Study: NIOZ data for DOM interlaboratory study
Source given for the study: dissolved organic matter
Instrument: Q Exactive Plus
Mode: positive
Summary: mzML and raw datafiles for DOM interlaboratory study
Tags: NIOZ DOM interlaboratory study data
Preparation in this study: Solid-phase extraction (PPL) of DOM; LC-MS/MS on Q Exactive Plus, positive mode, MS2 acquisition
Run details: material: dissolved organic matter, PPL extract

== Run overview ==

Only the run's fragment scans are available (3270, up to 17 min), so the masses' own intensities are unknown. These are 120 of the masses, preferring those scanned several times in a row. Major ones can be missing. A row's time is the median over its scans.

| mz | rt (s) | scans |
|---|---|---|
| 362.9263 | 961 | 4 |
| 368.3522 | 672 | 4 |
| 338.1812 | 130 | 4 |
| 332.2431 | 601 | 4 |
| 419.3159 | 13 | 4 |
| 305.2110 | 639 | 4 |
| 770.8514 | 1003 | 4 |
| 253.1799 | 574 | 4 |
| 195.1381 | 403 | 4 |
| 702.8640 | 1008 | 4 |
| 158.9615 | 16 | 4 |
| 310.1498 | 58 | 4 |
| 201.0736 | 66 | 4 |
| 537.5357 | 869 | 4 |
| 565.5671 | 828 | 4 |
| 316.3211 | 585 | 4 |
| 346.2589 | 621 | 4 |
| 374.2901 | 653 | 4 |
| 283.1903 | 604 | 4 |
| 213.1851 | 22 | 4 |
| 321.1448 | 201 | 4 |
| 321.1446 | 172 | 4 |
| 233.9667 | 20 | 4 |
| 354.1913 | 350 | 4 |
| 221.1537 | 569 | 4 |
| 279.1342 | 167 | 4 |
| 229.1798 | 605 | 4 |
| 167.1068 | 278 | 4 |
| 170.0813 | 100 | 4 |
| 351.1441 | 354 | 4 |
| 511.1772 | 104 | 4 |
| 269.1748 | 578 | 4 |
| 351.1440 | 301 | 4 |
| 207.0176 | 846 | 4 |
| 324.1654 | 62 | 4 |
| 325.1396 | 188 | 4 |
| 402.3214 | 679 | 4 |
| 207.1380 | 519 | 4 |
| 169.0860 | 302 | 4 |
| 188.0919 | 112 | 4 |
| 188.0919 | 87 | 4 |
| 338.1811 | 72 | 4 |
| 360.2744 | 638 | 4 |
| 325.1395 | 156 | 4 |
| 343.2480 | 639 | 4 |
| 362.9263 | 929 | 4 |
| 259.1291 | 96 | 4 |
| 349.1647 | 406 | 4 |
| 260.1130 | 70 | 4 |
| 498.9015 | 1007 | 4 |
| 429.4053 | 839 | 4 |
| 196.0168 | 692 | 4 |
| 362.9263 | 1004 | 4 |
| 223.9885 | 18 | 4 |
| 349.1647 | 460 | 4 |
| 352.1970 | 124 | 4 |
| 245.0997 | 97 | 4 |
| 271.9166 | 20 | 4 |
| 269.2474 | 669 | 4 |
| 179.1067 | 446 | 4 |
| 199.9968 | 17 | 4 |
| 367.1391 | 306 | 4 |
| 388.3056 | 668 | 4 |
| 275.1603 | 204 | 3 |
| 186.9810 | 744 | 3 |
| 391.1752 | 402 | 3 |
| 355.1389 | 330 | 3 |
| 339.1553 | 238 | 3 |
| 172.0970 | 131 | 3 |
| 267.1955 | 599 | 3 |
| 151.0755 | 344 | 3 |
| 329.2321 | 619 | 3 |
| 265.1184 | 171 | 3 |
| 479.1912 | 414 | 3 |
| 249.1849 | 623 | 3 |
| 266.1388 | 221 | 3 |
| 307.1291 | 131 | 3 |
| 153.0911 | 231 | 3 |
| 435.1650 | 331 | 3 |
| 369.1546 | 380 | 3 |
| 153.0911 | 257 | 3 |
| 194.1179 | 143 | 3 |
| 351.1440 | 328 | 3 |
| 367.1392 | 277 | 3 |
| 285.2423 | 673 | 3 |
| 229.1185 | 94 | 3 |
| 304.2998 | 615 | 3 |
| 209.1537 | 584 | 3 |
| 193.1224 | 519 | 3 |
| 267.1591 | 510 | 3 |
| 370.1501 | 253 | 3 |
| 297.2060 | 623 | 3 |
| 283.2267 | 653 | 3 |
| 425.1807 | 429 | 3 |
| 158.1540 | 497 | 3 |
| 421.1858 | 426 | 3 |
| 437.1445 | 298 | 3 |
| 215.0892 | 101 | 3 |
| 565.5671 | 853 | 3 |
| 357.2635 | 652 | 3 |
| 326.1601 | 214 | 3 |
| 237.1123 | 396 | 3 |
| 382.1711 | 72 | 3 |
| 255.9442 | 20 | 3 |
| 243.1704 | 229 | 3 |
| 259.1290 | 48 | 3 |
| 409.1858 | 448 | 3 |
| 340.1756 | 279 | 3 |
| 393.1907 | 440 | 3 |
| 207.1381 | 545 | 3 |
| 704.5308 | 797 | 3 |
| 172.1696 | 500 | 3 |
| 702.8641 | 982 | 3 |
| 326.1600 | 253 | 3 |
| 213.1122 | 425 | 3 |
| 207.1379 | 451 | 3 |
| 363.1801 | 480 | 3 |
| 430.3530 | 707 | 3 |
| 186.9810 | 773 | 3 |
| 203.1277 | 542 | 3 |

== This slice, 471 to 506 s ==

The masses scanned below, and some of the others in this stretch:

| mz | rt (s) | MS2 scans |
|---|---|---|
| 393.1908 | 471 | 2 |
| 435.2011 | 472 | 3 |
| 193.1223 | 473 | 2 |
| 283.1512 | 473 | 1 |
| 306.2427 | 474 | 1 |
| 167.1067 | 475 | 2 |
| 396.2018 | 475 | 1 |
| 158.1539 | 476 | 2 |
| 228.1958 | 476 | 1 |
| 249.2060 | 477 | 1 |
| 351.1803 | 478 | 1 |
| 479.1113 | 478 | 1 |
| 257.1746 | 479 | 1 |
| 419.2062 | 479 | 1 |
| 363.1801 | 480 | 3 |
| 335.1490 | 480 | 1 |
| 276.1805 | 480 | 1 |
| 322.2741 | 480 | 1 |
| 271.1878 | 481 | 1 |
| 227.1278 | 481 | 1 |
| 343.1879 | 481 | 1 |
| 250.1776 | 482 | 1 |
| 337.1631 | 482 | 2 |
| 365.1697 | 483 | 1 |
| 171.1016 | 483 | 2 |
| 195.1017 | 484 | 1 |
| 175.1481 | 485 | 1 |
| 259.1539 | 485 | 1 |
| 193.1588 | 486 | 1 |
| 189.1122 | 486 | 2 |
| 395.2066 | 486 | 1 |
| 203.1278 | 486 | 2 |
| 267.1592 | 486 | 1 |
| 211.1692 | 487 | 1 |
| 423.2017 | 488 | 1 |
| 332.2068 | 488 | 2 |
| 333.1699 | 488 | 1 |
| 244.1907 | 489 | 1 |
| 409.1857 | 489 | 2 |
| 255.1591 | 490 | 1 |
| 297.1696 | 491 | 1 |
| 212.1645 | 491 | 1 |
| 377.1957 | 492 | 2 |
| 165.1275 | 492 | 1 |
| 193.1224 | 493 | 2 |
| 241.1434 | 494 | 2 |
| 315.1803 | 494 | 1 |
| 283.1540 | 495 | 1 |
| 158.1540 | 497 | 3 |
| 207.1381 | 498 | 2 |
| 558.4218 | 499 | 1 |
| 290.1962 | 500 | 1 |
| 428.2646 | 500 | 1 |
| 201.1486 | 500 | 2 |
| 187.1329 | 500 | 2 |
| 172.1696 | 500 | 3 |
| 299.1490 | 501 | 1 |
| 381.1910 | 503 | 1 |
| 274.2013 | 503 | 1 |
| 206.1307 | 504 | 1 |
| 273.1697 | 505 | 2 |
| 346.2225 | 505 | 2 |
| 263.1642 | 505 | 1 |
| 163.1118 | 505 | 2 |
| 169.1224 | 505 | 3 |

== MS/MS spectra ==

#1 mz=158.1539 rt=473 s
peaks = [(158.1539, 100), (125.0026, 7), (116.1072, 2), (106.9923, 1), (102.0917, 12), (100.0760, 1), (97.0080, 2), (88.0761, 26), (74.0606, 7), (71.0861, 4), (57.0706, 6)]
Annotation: C9H20NO+; most likely C9H19NO as [M+H]+. No structure assigned. (p = 0.99).
Candidates for C9H19NO [M+H]+, with the chance of each:
  Nonanamide, CCCCCCCCC(N)=O 0.32
  not listed 0.68

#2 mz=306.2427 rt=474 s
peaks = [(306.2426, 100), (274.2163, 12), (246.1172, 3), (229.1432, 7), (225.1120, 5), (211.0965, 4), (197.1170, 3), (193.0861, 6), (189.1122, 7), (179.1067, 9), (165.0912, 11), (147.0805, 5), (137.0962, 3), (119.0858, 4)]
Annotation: Precursor loses CH4O to 274.2163. Composition C19H32NO2+; not identified further.

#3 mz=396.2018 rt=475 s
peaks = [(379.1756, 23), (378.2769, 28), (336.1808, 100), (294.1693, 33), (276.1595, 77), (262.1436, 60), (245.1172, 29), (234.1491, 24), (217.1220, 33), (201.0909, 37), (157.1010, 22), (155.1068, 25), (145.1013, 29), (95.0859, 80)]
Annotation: Composition C20H30NO7+; not identified further. (p = 1.00)

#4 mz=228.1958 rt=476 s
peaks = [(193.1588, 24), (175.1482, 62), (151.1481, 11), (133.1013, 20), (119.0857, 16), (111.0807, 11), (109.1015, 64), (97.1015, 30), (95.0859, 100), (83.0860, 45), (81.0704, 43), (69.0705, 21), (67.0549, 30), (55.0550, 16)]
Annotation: Composition C13H26NO2+; not identified further. (p = 1.00) Class: Fatty Acyls.

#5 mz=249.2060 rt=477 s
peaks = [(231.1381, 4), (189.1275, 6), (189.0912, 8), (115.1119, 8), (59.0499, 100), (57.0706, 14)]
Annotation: C13H29O4+; most likely C13H28O4 as [M+H]+. No structure assigned. (p = 0.93).
Candidates for C13H28O4 [M+H]+, with the chance of each:
  Tri(propylene glycol) butyl ether, CCCCOCC(C)OCC(C)OCC(C)O 0.11
  2-[2-(2-butoxypropoxy)propoxy]propan-1-ol, CCCCOC(C)COC(C)COC(C)CO 0.04
  3-[3-(3-butoxypropoxy)propoxy]propan-1-ol, CCCCOCCCOCCCOCCCO 0.03
  not listed 0.82

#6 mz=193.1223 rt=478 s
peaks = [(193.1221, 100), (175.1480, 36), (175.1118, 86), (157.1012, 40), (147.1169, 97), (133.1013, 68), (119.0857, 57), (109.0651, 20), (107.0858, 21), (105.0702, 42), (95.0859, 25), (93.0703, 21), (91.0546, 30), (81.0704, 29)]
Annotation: Composition C12H17O2+; not identified further. (p = 1.00)

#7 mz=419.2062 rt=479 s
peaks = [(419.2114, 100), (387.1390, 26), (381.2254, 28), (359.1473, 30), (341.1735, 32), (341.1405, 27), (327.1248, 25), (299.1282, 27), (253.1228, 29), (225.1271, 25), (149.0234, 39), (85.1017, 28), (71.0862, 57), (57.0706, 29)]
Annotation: Composition C23H31O7+; not identified further. (p = 0.92)

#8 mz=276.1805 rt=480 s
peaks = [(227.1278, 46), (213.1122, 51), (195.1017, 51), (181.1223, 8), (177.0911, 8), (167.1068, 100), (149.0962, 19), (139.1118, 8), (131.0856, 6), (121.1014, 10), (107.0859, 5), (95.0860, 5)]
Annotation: C13H26NO5+; most likely C13H22O5 as [M+NH4]+. No structure assigned. (p = 1.00).
Candidates for C13H22O5 [M+NH4]+, with the chance of each:
  dimethyl 4-oxoundecanedioate, COC(=O)CCCCCCC(=O)CCC(=O)OC 0.43
  dimethyl 6-oxoundecanedioate, COC(=O)CCCCC(=O)CCCCC(=O)OC 0.09
  dimethyl 5-oxoundecanedioate, COC(=O)CCCCCC(=O)CCCC(=O)OC 0.06
  dimethyl 2-(4-oxobutyl)heptanedioate, COC(=O)CCCCC(CCCC=O)C(=O)OC 0.06
  not listed 0.36

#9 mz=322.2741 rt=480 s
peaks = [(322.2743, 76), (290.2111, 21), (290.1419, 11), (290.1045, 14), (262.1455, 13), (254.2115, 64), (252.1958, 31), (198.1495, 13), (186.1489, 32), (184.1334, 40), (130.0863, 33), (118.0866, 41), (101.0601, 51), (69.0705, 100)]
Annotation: Composition C20H36NO2+; not identified further. (p = 0.99)

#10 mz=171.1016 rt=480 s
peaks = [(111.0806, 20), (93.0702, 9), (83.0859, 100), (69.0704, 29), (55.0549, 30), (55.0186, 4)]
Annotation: Composition C9H15O3+; not identified further. (p = 1.00)

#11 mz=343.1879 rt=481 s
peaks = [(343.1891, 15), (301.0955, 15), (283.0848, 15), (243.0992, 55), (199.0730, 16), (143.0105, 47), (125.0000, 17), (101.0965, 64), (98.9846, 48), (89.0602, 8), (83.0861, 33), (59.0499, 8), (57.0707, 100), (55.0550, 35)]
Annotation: C14H32O7P+; most likely C14H31O7P as [M+H]+. No structure assigned. (p = 0.94) Class: Organic phosphoric acids and derivatives.

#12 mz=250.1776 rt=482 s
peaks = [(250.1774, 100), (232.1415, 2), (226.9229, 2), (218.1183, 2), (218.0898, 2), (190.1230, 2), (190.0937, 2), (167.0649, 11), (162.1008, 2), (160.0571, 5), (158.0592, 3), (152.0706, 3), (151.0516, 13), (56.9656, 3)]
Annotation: Composition C13H25NNaO2+; not identified further. This ion alone may not settle the call.

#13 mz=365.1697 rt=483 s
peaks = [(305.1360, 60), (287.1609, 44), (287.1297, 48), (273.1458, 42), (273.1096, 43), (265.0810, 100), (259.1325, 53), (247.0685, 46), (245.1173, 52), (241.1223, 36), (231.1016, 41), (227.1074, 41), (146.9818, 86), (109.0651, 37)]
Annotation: Comes out with scan 11, and together they fit one molecule, C14H31O7P, as [M+H]+ there and [M+Na]+ here. So this ion is probably C14H31NaO7P+.

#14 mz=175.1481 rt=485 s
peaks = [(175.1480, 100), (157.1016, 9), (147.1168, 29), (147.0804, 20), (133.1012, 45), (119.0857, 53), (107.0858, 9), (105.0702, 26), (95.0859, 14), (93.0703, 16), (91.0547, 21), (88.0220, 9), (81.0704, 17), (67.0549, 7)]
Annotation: Composition C13H19+; not identified further. (p = 1.00).
Candidates for C13H20O [M+H-H2O]+, with the chance of each:
  2,5,5-trimethyl-1,3,6,7-tetrahydronaphthalen-2-ol, CC1(O)CC=C2C(=CCCC2(C)C)C1 0.12
  CC1=CC2=CC(O)CC(C)(C)C2CC1 (in silico) 0.03
  not listed 0.85

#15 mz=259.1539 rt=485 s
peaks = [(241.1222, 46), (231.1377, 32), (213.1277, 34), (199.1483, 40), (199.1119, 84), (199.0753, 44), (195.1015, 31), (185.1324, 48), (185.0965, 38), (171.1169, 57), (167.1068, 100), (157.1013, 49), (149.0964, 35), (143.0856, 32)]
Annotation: C13H23O5+; most likely C13H22O5 as [M+H]+. No structure assigned. This scan alone may not settle the call. (p = 0.89).
Candidates for C13H22O5 [M+H]+, with the chance of each:
  dimethyl 4-oxoundecanedioate, COC(=O)CCCCCCC(=O)CCC(=O)OC 0.11
  not listed 0.89

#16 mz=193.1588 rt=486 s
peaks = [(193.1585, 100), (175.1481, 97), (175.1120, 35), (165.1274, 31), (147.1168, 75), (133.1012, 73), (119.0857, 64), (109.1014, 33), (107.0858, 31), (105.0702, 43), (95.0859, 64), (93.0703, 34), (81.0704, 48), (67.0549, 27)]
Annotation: Composition C13H21O+; not identified further. Possibly formed in the source. (p = 1.00)

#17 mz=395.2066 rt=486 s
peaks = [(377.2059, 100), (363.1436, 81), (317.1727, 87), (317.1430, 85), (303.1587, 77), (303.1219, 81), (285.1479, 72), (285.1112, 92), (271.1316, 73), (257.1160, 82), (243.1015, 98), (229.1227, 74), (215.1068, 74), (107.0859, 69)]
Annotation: Best ion formula, uncertain: C21H31O7+.

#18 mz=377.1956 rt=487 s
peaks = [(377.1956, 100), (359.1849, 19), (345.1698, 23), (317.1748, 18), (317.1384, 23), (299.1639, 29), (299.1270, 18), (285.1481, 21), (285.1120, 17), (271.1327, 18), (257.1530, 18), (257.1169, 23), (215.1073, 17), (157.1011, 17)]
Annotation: Precursor loses H2O to 359.1849, CH4O to 345.1698, C2H4O2 to 317.1748. C21H29O6+; most likely C21H28O6 as [M+H]+. No structure assigned. (p = 0.88)

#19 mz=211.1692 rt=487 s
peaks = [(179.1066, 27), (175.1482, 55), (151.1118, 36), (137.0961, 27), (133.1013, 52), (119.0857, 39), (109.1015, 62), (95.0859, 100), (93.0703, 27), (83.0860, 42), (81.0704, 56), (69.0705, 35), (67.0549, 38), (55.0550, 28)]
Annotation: Composition C13H23O2+; not identified further. (p = 1.00)

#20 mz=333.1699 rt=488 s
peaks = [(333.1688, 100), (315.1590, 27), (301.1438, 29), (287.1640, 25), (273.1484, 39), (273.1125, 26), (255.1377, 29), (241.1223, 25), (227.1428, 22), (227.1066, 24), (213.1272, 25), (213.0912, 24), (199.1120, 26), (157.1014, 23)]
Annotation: Composition C19H25O5+; not identified further. (p = 1.00)

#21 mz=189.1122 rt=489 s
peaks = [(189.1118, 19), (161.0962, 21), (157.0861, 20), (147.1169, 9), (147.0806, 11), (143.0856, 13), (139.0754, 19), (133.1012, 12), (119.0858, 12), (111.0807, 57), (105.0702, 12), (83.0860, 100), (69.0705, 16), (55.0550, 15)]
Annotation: Precursor loses CH4O to 157.0861. C9H17O4+; most likely C9H16O4 as [M+H]+. No structure assigned. (p = 0.98).
Candidates for C9H16O4 [M+H]+, with the chance of each:
  Suberic acid monomethyl ester, COC(=O)CCCCCCC(=O)O 0.08
  Azelaic acid, O=C(O)CCCCCCCC(=O)O 0.04
  not listed 0.88

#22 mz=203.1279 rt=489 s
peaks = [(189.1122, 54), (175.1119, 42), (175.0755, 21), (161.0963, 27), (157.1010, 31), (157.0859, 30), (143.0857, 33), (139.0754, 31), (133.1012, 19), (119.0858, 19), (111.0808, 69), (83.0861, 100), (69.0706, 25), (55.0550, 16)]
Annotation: Precursor loses C2H6O to 157.0859. Best ion formula, uncertain: C10H19O4+. The call may need more than this one scan. (p = 0.81).
Candidates for C10H18O4 [M+H]+, with the chance of each:
  8-ethoxy-8-oxooctanoic acid, CCOC(=O)CCCCCCC(=O)O 0.13
  Dimethyl suberate, COC(=O)CCCCCCC(=O)OC 0.10
  Sebacic acid, O=C(O)CCCCCCCCC(=O)O 0.07
  COC(=O)CCCCCCCC(=O)O 0.06
  not listed 0.64

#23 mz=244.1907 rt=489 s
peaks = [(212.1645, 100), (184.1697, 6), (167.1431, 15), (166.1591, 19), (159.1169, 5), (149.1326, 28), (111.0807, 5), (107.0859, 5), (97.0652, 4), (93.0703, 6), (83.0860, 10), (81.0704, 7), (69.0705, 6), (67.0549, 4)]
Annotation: C13H26NO3+; most likely C13H25NO3 as [M+H]+. No structure assigned. (p = 1.00)

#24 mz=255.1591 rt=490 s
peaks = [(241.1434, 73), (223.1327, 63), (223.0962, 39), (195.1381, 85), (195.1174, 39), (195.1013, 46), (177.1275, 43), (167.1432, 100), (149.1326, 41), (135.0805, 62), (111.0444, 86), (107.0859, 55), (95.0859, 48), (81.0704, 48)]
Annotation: Precursor loses CH4O to 223.1327, C2H4O2 to 195.1381. C14H23O4+; most likely C14H22O4 as [M+H]+. No structure assigned. (p = 0.78)

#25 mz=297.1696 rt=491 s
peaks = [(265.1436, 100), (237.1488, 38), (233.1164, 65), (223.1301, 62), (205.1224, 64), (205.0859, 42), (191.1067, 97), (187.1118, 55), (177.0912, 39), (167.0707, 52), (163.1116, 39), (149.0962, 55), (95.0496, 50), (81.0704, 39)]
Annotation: Precursor loses CH4O to 265.1436, C2H4O2 to 237.1488. C16H25O5+; most likely C16H24O5 as [M+H]+. No structure assigned. (p = 0.82)

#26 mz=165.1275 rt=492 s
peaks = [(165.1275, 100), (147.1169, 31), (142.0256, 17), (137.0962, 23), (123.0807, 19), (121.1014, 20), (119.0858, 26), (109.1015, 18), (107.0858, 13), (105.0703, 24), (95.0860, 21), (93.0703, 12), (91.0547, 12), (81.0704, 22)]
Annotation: Composition C11H17O+; not identified further. (p = 1.00)

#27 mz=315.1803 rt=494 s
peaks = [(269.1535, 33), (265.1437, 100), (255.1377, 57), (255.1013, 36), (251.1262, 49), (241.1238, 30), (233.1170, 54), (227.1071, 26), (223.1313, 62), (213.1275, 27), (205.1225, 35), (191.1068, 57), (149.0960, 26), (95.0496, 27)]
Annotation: C16H27O6+; most likely C16H26O6 as [M+H]+. No structure assigned. (p = 0.91)

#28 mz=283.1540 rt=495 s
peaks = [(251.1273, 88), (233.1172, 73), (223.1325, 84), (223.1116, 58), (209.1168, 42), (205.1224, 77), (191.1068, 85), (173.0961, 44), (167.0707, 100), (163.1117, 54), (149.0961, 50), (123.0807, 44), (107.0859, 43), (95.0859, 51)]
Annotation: Precursor loses CH4O to 251.1273, C2H4O2 to 223.1325. C15H23O5+; most likely C15H22O5 as [M+H]+. No structure assigned. (p = 0.90)

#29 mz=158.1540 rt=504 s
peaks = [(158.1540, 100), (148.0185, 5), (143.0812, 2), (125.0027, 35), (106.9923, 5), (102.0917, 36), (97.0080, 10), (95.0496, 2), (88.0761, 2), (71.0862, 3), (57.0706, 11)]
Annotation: Precursor loses C4H8 to 102.0917. C9H20NO+; most likely C9H19NO as [M+H]+. No structure assigned.

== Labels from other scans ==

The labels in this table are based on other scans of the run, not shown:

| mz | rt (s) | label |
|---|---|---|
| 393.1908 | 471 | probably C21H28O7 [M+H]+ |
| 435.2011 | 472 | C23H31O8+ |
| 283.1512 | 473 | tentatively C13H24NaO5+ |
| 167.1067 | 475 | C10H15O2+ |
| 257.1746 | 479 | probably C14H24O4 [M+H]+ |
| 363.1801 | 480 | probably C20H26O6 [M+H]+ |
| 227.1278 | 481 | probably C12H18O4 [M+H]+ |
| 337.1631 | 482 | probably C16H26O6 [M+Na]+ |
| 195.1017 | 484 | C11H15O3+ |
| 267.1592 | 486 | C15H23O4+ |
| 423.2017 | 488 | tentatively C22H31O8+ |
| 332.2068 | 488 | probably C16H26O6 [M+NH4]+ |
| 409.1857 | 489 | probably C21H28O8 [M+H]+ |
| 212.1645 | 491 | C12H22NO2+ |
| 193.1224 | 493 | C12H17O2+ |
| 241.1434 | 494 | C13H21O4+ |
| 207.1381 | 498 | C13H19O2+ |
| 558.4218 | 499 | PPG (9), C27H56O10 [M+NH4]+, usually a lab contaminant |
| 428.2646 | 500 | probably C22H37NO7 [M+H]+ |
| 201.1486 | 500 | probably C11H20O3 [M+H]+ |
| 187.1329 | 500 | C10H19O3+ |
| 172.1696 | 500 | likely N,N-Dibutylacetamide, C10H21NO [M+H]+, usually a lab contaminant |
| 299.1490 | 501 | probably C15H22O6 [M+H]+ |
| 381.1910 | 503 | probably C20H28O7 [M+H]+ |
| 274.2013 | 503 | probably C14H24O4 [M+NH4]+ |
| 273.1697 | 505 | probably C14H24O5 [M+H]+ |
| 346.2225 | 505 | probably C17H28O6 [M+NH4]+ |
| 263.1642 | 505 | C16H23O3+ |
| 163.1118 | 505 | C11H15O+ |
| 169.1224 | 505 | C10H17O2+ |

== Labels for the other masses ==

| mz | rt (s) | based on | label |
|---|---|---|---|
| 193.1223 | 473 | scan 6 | C12H17O2+ |
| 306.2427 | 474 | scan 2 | probably C19H32NO2+ |
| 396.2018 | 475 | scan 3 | C20H30NO7+ |
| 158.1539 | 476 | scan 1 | probably C9H19NO [M+H]+ |
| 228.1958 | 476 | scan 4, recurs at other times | C13H26NO2+ (perhaps background, or a peak's tail) |
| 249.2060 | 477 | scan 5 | probably C13H28O4 [M+H]+ |
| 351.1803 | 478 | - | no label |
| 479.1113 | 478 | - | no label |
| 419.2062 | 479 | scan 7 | C23H31O7+ |
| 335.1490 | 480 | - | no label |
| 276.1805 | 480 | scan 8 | probably C13H22O5 [M+NH4]+ |
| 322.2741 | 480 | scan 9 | C20H36NO2+ |
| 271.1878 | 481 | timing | probably [M+Na]+ of the molecule that gives 249.2060 (C13H28O4) |
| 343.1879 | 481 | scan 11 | probably C14H31O7P [M+H]+ |
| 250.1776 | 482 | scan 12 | probably C13H25NNaO2+ |
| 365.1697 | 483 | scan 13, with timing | probably [M+Na]+ of the molecule that gives 343.1879 (C14H31O7P) |
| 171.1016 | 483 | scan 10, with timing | probably [M+H-H2O]+ of the molecule that gives 189.1122 (C9H16O4) |
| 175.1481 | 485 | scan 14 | C13H19+ |
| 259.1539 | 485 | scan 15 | probably C13H22O5 [M+H]+ |
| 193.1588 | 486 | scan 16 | C13H21O+ |
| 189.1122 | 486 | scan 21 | probably C9H16O4 [M+H]+ |
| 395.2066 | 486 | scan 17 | tentatively C21H31O7+ |
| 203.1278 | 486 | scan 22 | tentatively C10H19O4+ |
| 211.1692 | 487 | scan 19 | C13H23O2+ |
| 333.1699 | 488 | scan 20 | C19H25O5+ |
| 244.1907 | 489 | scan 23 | probably C13H25NO3 [M+H]+ |
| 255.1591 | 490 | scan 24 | probably C14H22O4 [M+H]+ |
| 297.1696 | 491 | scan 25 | probably C16H24O5 [M+H]+ |
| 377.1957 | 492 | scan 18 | probably C21H28O6 [M+H]+ |
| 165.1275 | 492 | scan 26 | C11H17O+ |
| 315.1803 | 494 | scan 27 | probably C16H26O6 [M+H]+ |
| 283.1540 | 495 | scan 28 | probably C15H22O5 [M+H]+ |
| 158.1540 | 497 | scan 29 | probably C9H19NO [M+H]+ |
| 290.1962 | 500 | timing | probably [M+NH4]+ of the molecule that gives 273.1697 (C14H24O5) |
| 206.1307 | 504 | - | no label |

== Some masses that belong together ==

- At 477 s, 2 masses probably come from one molecule, C13H28O4: 249.2060 [M+H]+ and 271.1878 [M+Na]+.
- At 481 s, 2 masses probably come from one molecule, C14H31O7P: 343.1879 [M+H]+ and 365.1697 [M+Na]+.
- At 486 s, 2 masses probably come from one molecule, C9H16O4: 189.1122 [M+H]+ and 171.1016 [M+H-H2O]+.
- At 505 s, 2 masses probably come from one molecule, C14H24O5: 273.1697 [M+H]+ and 290.1962 [M+NH4]+.